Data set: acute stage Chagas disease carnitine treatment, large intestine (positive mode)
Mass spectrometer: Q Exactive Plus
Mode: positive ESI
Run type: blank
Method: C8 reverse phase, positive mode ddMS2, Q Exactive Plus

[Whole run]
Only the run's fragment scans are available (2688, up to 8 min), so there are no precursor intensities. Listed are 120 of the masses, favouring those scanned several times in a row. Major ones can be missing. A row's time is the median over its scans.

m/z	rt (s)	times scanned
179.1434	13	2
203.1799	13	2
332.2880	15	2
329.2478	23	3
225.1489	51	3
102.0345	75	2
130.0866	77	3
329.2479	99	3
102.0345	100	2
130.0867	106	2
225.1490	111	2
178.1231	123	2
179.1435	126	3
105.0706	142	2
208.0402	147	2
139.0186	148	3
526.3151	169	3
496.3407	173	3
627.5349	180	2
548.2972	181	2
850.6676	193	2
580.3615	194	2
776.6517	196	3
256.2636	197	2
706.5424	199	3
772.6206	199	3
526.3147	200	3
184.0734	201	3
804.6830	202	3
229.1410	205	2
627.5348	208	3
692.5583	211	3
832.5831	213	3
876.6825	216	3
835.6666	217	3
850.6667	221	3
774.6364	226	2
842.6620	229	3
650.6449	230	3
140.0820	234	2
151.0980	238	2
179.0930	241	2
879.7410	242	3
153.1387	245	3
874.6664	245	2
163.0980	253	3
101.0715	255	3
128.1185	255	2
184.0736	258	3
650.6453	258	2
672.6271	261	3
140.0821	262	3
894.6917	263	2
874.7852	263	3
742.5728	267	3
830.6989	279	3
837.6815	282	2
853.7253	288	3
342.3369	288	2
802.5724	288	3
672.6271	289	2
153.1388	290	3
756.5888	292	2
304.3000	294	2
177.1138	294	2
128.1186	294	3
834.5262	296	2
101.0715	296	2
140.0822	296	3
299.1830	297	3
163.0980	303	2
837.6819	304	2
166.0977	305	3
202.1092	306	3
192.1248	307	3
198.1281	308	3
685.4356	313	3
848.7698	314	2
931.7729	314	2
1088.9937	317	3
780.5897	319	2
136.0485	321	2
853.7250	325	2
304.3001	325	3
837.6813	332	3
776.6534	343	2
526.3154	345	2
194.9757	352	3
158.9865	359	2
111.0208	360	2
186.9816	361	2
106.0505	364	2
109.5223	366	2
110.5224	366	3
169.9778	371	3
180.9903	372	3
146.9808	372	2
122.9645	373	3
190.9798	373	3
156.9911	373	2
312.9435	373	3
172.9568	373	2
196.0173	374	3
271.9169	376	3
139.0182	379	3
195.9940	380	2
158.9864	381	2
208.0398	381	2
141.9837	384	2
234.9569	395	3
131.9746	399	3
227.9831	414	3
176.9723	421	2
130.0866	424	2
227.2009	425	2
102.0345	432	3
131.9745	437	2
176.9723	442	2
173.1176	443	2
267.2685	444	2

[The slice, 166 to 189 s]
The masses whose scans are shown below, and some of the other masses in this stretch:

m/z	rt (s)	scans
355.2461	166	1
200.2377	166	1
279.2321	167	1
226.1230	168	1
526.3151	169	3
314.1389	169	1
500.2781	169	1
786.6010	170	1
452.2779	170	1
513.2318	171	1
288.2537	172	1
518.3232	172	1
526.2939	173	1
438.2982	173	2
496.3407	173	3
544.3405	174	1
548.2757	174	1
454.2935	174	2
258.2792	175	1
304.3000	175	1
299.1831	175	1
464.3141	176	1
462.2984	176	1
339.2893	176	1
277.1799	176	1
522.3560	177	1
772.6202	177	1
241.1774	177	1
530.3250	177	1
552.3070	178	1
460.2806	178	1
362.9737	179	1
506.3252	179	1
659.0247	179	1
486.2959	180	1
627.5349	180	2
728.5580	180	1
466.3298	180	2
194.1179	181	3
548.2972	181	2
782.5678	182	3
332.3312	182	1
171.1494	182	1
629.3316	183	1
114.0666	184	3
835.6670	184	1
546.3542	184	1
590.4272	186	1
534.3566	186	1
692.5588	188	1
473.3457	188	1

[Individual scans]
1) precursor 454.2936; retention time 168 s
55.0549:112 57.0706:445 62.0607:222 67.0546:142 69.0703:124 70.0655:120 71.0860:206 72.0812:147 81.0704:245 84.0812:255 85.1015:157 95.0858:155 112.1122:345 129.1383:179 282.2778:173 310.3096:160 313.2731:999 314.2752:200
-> The ion is C21H45NO7P+. Likely class: Glycerophospholipids.
Peak formulas, by exact mass:
- 55.0549 C4H7+
- 57.0706 C4H9+
- 62.0607 C2H8NO+
- 67.0546 C5H7+
- 69.0703 C5H9+
- 70.0655 C4H8N+
- 71.0860 C5H11+
- 72.0812 C4H10N+
- 81.0704 C6H9+
- 84.0812 C5H10N+
- 85.1015 C6H13+
- 95.0858 C7H11+
- 112.1122 C7H14N+

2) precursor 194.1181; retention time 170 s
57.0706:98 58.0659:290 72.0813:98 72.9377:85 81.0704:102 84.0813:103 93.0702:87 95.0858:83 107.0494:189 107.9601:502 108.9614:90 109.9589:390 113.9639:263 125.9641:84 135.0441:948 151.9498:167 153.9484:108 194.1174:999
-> C11H16NO2+; most likely C11H15NO2 as [M+H]+. No structure assigned.
Peak formulas, by exact mass:
- 57.0706 C4H9+
- 58.0659 C3H8N+
- 72.0813 C4H10N+
- 81.0704 C6H9+
- 84.0813 C5H10N+
- 93.0702 C7H9+
- 95.0858 C7H11+ (loss of C4H5NO2)
- 107.0494 C7H7O+ (loss of C4H9NO)
- 135.0441 C8H7O2+ (loss of C3H9N)
- 194.1174 precursor

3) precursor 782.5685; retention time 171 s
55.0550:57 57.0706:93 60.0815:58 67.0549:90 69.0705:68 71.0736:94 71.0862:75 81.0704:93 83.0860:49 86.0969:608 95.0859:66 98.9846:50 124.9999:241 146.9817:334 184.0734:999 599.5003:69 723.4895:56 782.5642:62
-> The ion is C42H82NNaO8P+. Likely class: Glycerophospholipids.
Peak formulas, by exact mass:
- 55.0550 C4H7+
- 57.0706 C4H9+
- 60.0815 C3H10N+
- 67.0549 C5H7+
- 69.0705 C5H9+
- 71.0862 C5H11+
- 81.0704 C6H9+
- 83.0860 C6H11+
- 86.0969 C5H12N+
- 95.0859 C7H11+
- 146.9817 C2H5NaO4P+
- 782.5642 precursor

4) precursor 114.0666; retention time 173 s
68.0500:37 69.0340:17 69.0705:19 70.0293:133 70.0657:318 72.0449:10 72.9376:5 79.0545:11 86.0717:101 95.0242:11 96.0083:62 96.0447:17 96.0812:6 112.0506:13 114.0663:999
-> C4H8N3O+; most likely C4H7N3O as [M+H]+. No structure assigned.

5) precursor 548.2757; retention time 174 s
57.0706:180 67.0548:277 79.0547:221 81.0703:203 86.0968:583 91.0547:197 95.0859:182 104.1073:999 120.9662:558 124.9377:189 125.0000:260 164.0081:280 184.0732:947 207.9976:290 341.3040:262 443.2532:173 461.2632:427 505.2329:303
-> Ion formula probably C27H44NNaO7P+. Likely class: Glycerophospholipids.
Peak formulas, by exact mass:
- 57.0706 C4H9+
- 67.0548 C5H7+
- 79.0547 C6H7+
- 81.0703 C6H9+
- 86.0968 C5H12N+
- 91.0547 C7H7+
- 95.0859 C7H11+
- 104.1073 C5H14NO+
- 164.0081 C2H8NNaO4P+
- 443.2532 C21H41NaO6P+
- 505.2329 C25H39NaO7P+ (loss of C2H5N)

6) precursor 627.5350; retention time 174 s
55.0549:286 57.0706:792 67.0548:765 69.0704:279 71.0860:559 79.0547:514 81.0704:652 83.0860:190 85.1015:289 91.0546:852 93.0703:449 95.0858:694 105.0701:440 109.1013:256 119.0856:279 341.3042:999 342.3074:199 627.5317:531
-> Fragments with one fitting formula: 119.0856 C9H11+, 109.1013 C8H13+, 105.0701 C8H9+, 95.0858 C7H11+, 93.0703 C7H9+, 91.0546 C7H7+, 85.1015 C6H13+, 83.0860 C6H11+, 81.0704 C6H9+, 79.0547 C6H7+, 71.0860 C5H11+, 69.0704 C5H9+, 67.0548 C5H7+, 57.0706 C4H9+, 55.0549 C4H7+. Often a marker: 91.0546 (benzyl or tropylium); isomers are possible.

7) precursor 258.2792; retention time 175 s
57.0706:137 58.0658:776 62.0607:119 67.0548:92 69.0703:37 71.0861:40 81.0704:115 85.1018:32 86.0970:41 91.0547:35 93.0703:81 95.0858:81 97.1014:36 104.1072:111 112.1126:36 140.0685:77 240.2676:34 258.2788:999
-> The ion is C16H36NO+.
Peak formulas, by exact mass:
- 57.0706 C4H9+
- 67.0548 C5H7+
- 69.0703 C5H9+
- 71.0861 C5H11+
- 81.0704 C6H9+
- 85.1018 C6H13+
- 95.0858 C7H11+
- 97.1014 C7H13+
- 258.2788 precursor

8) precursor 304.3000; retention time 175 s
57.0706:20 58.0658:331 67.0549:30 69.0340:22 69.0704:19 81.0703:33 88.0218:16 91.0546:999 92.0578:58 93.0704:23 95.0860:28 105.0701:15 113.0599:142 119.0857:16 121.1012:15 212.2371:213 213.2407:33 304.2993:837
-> Benzododecinium, CCCCCCCCCCCC[N+](C)(C)Cc1ccccc1 or a close isomer (C21H38N, [M]+). Likely class: Benzene and substituted derivatives.
Peak formulas, by exact mass:
- 58.0658 C3H8N+
- 91.0546 C7H7+
- 212.2371 C14H30N+ (loss of C7H8)
- 304.2993 precursor
Structure candidates for C21H38N [M]+, most likely first:
- Benzododecinium, CCCCCCCCCCCC[N+](C)(C)Cc1ccccc1 47%
- not listed 53%

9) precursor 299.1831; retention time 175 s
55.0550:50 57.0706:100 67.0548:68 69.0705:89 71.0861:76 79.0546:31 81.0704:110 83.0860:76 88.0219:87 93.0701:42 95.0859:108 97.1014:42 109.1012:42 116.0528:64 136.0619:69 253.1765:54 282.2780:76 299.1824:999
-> Fragments with one fitting formula: 136.0619 C5H6N5+, 109.1012 C8H13+, 97.1014 C7H13+, 95.0859 C7H11+, 93.0701 C7H9+, 83.0860 C6H11+, 81.0704 C6H9+, 79.0546 C6H7+, 71.0861 C5H11+, 69.0705 C5H9+, 67.0548 C5H7+. Often a marker: 136.0619 (protonated adenine); isomers are possible.

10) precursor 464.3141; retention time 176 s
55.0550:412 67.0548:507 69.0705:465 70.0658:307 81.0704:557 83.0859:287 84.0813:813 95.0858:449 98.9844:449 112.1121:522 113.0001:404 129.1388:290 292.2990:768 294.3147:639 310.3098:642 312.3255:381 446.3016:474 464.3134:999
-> C23H47NO6P+; most likely C23H46NO6P as [M+H]+. No structure assigned.
Peak formulas, by exact mass:
- 55.0550 C4H7+
- 67.0548 C5H7+
- 69.0705 C5H9+
- 70.0658 C4H8N+
- 81.0704 C6H9+
- 83.0859 C6H11+
- 84.0813 C5H10N+
- 95.0858 C7H11+
- 98.9844 H4O4P+
- 112.1121 C7H14N+
- 113.0001 CH6O4P+
- 464.3134 precursor

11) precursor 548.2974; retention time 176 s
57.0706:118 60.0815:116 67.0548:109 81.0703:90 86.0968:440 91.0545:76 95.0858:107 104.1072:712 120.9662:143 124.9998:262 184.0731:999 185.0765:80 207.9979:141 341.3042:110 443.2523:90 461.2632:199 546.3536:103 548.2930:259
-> Ion formula probably C24H48NNaO9P+. Likely class: Glycerophospholipids. Another ion of the same compound would help confirm this.
Peak formulas, by exact mass:
- 57.0706 C4H9+
- 60.0815 C3H10N+
- 67.0548 C5H7+
- 81.0703 C6H9+
- 86.0968 C5H12N+
- 91.0545 C7H7+
- 95.0858 C7H11+
- 104.1072 C5H14NO+
- 207.9979 C3H8NNaO6P+
- 548.2930 precursor

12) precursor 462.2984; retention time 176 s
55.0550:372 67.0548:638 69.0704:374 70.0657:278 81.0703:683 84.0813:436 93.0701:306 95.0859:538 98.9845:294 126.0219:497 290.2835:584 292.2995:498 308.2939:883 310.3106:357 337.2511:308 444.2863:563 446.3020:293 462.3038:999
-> Fragments with one fitting formula: 95.0859 C7H11+, 93.0701 C7H9+, 84.0813 C5H10N+, 81.0703 C6H9+, 70.0657 C4H8N+, 69.0704 C5H9+, 67.0548 C5H7+. Often a marker: 84.0813 (lysine or pipecolate immonium), 70.0657 (proline immonium); isomers are possible.

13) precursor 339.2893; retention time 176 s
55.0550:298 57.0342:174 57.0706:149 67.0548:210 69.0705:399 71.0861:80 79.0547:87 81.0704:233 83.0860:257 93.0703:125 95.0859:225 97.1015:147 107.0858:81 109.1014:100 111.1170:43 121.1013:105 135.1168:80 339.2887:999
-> The ion is C21H39O3+. Likely class: Glycerolipids. Possibly formed in the source.
Peak formulas, by exact mass:
- 55.0550 C4H7+
- 57.0342 C3H5O+
- 57.0706 C4H9+
- 67.0548 C5H7+
- 69.0705 C5H9+
- 71.0861 C5H11+
- 79.0547 C6H7+
- 81.0704 C6H9+
- 83.0860 C6H11+
- 93.0703 C7H9+
- 95.0859 C7H11+
- 97.1015 C7H13+
- 107.0858 C8H11+
- 109.1014 C8H13+
- 111.1170 C8H15+
- 121.1013 C9H13+
- 135.1168 C10H15+
- 339.2887 precursor

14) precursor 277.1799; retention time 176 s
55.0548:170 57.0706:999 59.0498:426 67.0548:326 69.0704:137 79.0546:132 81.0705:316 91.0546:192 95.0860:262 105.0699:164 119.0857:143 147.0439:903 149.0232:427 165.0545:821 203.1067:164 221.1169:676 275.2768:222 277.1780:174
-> Tentatively 3,5-Di-tert-butyl-4-hydroxycinnamic acid, (E)-, CC(C)(C)c1cc(C=CC(=O)O)cc(C(C)(C)C)c1O (C17H24O3, [M+H]+).
Peak formulas, by exact mass:
- 55.0548 C4H7+
- 57.0706 C4H9+
- 59.0498 C3H7O+
- 67.0548 C5H7+
- 69.0704 C5H9+
- 79.0546 C6H7+
- 81.0705 C6H9+
- 91.0546 C7H7+
- 95.0860 C7H11+
- 105.0699 C8H9+
- 119.0857 C9H11+
- 147.0439 C9H7O2+
- 149.0232 C8H5O3+
- 165.0545 C9H9O3+
- 203.1067 C13H15O2+ (loss of C4H10O)
- 221.1169 C13H17O3+ (loss of C4H8)
- 277.1780 precursor
Structure candidates for C17H24O3 [M+H]+, most likely first:
- 3,5-Di-tert-butyl-4-hydroxycinnamic acid, (E)-, CC(C)(C)c1cc(C=CC(=O)O)cc(C(C)(C)C)c1O 59%
- 3-(3,5-ditert-butyl-2-hydroxyphenyl)prop-2-enoic acid, CC(C)(C)c1cc(C=CC(=O)O)c(O)c(C(C)(C)C)c1 4%
- 6,8-ditert-butyl-2-hydroxy-2,3-dihydrochromen-4-one, CC(C)(C)c1cc2c(c(C(C)(C)C)c1)OC(O)CC2=O 3%
- not listed 34%

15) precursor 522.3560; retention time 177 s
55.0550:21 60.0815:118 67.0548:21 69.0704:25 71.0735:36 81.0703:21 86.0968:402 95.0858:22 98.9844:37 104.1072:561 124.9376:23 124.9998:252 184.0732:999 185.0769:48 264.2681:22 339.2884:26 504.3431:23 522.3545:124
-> LPC 18:1, C26H52NO7P, [M+H]+; lysophosphatidylcholine by its class-specific fragments.
Peak formulas, by exact mass:
- 60.0815 C3H10N+
- 86.0968 C5H12N+
- 104.1072 C5H14NO+
- 124.9998 C2H6O4P+
- 184.0732 C5H15NO4P+
- 522.3545 precursor

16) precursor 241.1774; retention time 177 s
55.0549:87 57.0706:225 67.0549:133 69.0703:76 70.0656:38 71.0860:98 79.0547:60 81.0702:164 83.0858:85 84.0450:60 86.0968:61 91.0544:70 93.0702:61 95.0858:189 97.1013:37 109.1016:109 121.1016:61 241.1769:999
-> Fragments with one fitting formula: 71.0860 C5H11+.

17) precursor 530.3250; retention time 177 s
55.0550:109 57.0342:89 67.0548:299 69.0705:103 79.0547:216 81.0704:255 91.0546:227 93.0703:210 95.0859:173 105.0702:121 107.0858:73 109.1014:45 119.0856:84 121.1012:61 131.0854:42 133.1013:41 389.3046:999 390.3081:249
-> lysophosphatidylethanolamine; LPE 22:4; C27H48NO7P; [M+H]+.
Peak formulas, by exact mass:
- 55.0550 C4H7+
- 57.0342 C3H5O+
- 67.0548 C5H7+
- 69.0705 C5H9+
- 79.0547 C6H7+
- 81.0704 C6H9+
- 91.0546 C7H7+
- 93.0703 C7H9+
- 95.0859 C7H11+
- 105.0702 C8H9+
- 107.0858 C8H11+
- 109.1014 C8H13+
- 119.0856 C9H11+
- 121.1012 C9H13+
- 131.0854 C10H11+
- 133.1013 C10H13+

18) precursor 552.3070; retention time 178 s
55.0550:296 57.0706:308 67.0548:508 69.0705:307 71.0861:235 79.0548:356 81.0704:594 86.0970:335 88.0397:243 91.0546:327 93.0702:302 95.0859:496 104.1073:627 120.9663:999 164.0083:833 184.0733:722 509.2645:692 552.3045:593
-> Appears at about the same time as scan 17, and together they fit one molecule, C27H48NO7P, as [M+H]+ there and [M+Na]+ here. The ion is then C27H48NNaO7P+.
Peak formulas, by exact mass:
- 55.0550 C4H7+
- 57.0706 C4H9+
- 67.0548 C5H7+
- 69.0705 C5H9+
- 71.0861 C5H11+
- 79.0548 C6H7+
- 81.0704 C6H9+
- 86.0970 C5H12N+
- 88.0397 C3H6NO2+
- 91.0546 C7H7+
- 93.0702 C7H9+
- 95.0859 C7H11+
- 104.1073 C5H14NO+
- 164.0083 C2H8NNaO4P+
- 509.2645 C25H43NaO7P+ (loss of C2H5N)
- 552.3045 precursor

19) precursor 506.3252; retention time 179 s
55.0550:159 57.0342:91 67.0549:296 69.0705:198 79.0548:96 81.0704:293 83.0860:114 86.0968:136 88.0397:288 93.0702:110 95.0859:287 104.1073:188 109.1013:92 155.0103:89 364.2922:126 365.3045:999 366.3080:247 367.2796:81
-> lysophosphatidylethanolamine; LPE 20:2; C25H48NO7P; [M+H]+.
Peak formulas, by exact mass:
- 55.0550 C4H7+
- 57.0342 C3H5O+
- 67.0549 C5H7+
- 69.0705 C5H9+
- 79.0548 C6H7+
- 81.0704 C6H9+
- 83.0860 C6H11+
- 88.0397 C3H6NO2+
- 93.0702 C7H9+
- 95.0859 C7H11+
- 109.1013 C8H13+
- 155.0103 C3H8O5P+

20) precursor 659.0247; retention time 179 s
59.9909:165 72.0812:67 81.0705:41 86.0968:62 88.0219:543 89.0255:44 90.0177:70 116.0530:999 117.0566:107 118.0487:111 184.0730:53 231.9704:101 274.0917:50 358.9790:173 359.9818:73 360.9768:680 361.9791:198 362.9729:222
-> Fragments with one fitting formula: 86.0968 C5H12N+, 72.0812 C4H10N+.

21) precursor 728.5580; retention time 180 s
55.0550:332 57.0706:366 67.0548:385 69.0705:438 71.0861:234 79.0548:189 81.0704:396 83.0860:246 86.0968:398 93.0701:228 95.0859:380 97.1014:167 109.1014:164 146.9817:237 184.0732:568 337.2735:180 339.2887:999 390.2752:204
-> The ion is C41H79NO7P+. Likely class: Glycerophospholipids.
Peak formulas, by exact mass:
- 55.0550 C4H7+
- 57.0706 C4H9+
- 67.0548 C5H7+
- 69.0705 C5H9+
- 71.0861 C5H11+
- 79.0548 C6H7+
- 81.0704 C6H9+
- 83.0860 C6H11+
- 86.0968 C5H12N+
- 93.0701 C7H9+
- 95.0859 C7H11+
- 97.1014 C7H13+
- 109.1014 C8H13+
- 184.0732 C5H15NO4P+
- 337.2735 C21H37O3+

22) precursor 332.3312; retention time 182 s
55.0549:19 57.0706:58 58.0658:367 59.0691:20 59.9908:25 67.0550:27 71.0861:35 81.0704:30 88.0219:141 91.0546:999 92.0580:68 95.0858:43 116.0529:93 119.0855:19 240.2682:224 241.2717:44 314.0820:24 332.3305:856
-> Benzyl-dimethyl-tetradecylammonium, CCCCCCCCCCCCCC[N+](C)(C)Cc1ccccc1 or a close isomer (C23H42N, [M]+).
Peak formulas, by exact mass:
- 57.0706 C4H9+
- 58.0658 C3H8N+
- 91.0546 C7H7+
- 95.0858 C7H11+
- 332.3305 precursor
Structure candidates for C23H42N [M]+, most likely first:
- Benzyl-dimethyl-tetradecylammonium, CCCCCCCCCCCCCC[N+](C)(C)Cc1ccccc1 45%
- not listed 55%

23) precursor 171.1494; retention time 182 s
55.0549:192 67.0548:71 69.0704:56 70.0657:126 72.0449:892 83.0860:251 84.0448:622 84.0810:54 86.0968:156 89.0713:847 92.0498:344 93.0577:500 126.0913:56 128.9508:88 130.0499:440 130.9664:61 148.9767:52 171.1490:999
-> Ion formula probably C9H19N2O+.
Peak formulas, by exact mass:
- 55.0549 C4H7+
- 67.0548 C5H7+
- 69.0704 C5H9+
- 70.0657 C4H8N+
- 72.0449 C3H6NO+ (loss of C6H13N)
- 83.0860 C6H11+ (loss of C3H8N2O)
- 84.0448 C4H6NO+ (loss of C5H13N)
- 84.0810 C5H10N+ (loss of C4H9NO)
- 86.0968 C5H12N+ (loss of C4H7NO)
- 89.0713 C3H9N2O+ (loss of C6H10)
- 92.0498 C6H6N+
- 93.0577 C6H7N+•
- 126.0913 C7H12NO+ (loss of C2H7N)
- 171.1490 precursor

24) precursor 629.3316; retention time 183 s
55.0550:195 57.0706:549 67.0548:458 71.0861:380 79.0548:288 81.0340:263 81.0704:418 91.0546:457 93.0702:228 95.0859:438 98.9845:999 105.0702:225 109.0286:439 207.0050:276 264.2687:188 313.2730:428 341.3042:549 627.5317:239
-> Fragments with one fitting formula: 109.0286 C6H5O2+, 105.0702 C8H9+, 95.0859 C7H11+, 93.0702 C7H9+, 91.0546 C7H7+, 81.0704 C6H9+, 81.0340 C5H5O+, 79.0548 C6H7+, 71.0861 C5H11+, 67.0548 C5H7+. Often a marker: 91.0546 (benzyl or tropylium); isomers are possible.

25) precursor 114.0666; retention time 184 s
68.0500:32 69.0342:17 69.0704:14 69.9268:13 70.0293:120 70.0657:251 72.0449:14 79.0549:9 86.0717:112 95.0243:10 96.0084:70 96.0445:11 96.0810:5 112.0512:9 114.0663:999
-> C4H8N3O+; most likely C4H7N3O as [M+H]+. No structure assigned.

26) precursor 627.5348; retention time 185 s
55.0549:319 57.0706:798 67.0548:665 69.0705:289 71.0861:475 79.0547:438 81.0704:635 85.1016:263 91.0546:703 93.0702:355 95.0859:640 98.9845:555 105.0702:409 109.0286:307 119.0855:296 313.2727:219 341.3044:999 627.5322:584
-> Fragments with one fitting formula: 119.0855 C9H11+, 109.0286 C6H5O2+, 105.0702 C8H9+, 95.0859 C7H11+, 93.0702 C7H9+, 91.0546 C7H7+, 85.1016 C6H13+, 81.0704 C6H9+, 79.0547 C6H7+, 71.0861 C5H11+, 69.0705 C5H9+, 67.0548 C5H7+. Often a marker: 91.0546 (benzyl or tropylium); isomers are possible.

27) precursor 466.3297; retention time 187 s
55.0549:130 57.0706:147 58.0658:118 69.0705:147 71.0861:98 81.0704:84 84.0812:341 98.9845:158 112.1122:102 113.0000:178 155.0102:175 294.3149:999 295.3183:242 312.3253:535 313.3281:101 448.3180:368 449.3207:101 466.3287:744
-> The ion is C23H49NO6P+.

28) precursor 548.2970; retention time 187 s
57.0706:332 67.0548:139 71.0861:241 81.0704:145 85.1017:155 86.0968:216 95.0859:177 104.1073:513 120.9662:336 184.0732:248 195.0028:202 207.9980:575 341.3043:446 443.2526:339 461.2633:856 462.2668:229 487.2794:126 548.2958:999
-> The ion is C24H48NNaO9P+. Likely class: Glycerophospholipids.
Peak formulas, by exact mass:
- 57.0706 C4H9+
- 67.0548 C5H7+
- 71.0861 C5H11+
- 81.0704 C6H9+
- 85.1017 C6H13+
- 86.0968 C5H12N+
- 95.0859 C7H11+
- 104.1073 C5H14NO+
- 195.0028 C3H9NaO6P+
- 207.9980 C3H8NNaO6P+
- 487.2794 C23H45NaO7P+ (loss of CH3NO2)
- 548.2958 precursor

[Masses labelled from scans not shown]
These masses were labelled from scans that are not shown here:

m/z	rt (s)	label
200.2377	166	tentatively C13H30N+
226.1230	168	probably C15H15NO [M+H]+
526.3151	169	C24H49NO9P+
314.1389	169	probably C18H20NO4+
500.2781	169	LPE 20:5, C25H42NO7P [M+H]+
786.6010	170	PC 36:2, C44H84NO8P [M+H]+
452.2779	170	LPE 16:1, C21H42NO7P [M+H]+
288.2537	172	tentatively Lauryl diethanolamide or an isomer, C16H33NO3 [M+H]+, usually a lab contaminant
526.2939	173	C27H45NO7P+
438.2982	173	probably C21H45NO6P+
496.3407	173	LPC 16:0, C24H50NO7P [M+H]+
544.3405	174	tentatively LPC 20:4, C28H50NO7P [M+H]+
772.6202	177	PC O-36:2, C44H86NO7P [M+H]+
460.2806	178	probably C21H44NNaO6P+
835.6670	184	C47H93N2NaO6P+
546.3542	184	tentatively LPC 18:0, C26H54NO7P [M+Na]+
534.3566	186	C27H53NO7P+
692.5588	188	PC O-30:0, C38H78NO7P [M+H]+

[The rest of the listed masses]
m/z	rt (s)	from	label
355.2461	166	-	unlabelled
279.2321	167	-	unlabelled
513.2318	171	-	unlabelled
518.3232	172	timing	probably [M+Na]+ of the molecule that gives 496.3407 (LPC 16:0)
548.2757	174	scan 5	tentatively C27H44NNaO7P+
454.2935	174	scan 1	C21H45NO7P+
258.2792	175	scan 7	C16H36NO+
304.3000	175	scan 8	Benzododecinium or an isomer, C21H38N [M]+, usually a lab contaminant
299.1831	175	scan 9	unlabelled
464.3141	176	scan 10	probably C23H46NO6P [M+H]+
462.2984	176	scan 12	unlabelled
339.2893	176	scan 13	C21H39O3+
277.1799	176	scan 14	tentatively 3,5-Di-tert-butyl-4-hydroxycinnamic acid, (E)-, C17H24O3 [M+H]+, usually a lab contaminant
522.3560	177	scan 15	LPC 18:1, C26H52NO7P [M+H]+
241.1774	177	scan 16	unlabelled
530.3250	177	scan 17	LPE 22:4, C27H48NO7P [M+H]+
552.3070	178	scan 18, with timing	probably [M+Na]+ of the molecule that gives 530.3250 (LPE 22:4)
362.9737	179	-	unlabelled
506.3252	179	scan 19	LPE 20:2, C25H48NO7P [M+H]+
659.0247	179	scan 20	unlabelled
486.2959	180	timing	probably [M+Na]+ of the molecule that gives 464.3141 (C23H46NO6P)
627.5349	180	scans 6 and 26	unlabelled
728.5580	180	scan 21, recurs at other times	C41H79NO7P+ (perhaps background, or a peak's tail)
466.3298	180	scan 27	probably C23H49NO6P+
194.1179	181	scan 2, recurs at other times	probably C11H15NO2 [M+H]+ (perhaps background, or a peak's tail)
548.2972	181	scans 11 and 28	tentatively C24H48NNaO9P+
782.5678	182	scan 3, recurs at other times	C42H82NNaO8P+ (perhaps background, or a peak's tail)
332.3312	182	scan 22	Benzyl-dimethyl-tetradecylammonium or an isomer, C23H42N [M]+, usually a lab contaminant
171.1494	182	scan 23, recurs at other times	tentatively C9H19N2O+ (perhaps background, or a peak's tail)
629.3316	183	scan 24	unlabelled
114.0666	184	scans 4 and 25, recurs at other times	probably C4H7N3O [M+H]+ (perhaps background, or a peak's tail)
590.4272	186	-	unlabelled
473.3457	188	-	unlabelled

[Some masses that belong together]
- At 173 s, 2 masses probably come from one molecule, LPC 16:0 (C24H50NO7P): 496.3407 [M+H]+ and 518.3232 [M+Na]+.
- At 176 s, 2 masses probably come from one molecule, C23H46NO6P: 464.3141 [M+H]+ and 486.2959 [M+Na]+.
- At 177 s, 2 masses probably come from one molecule, LPE 22:4 (C27H48NO7P): 530.3250 [M+H]+ and 552.3070 [M+Na]+.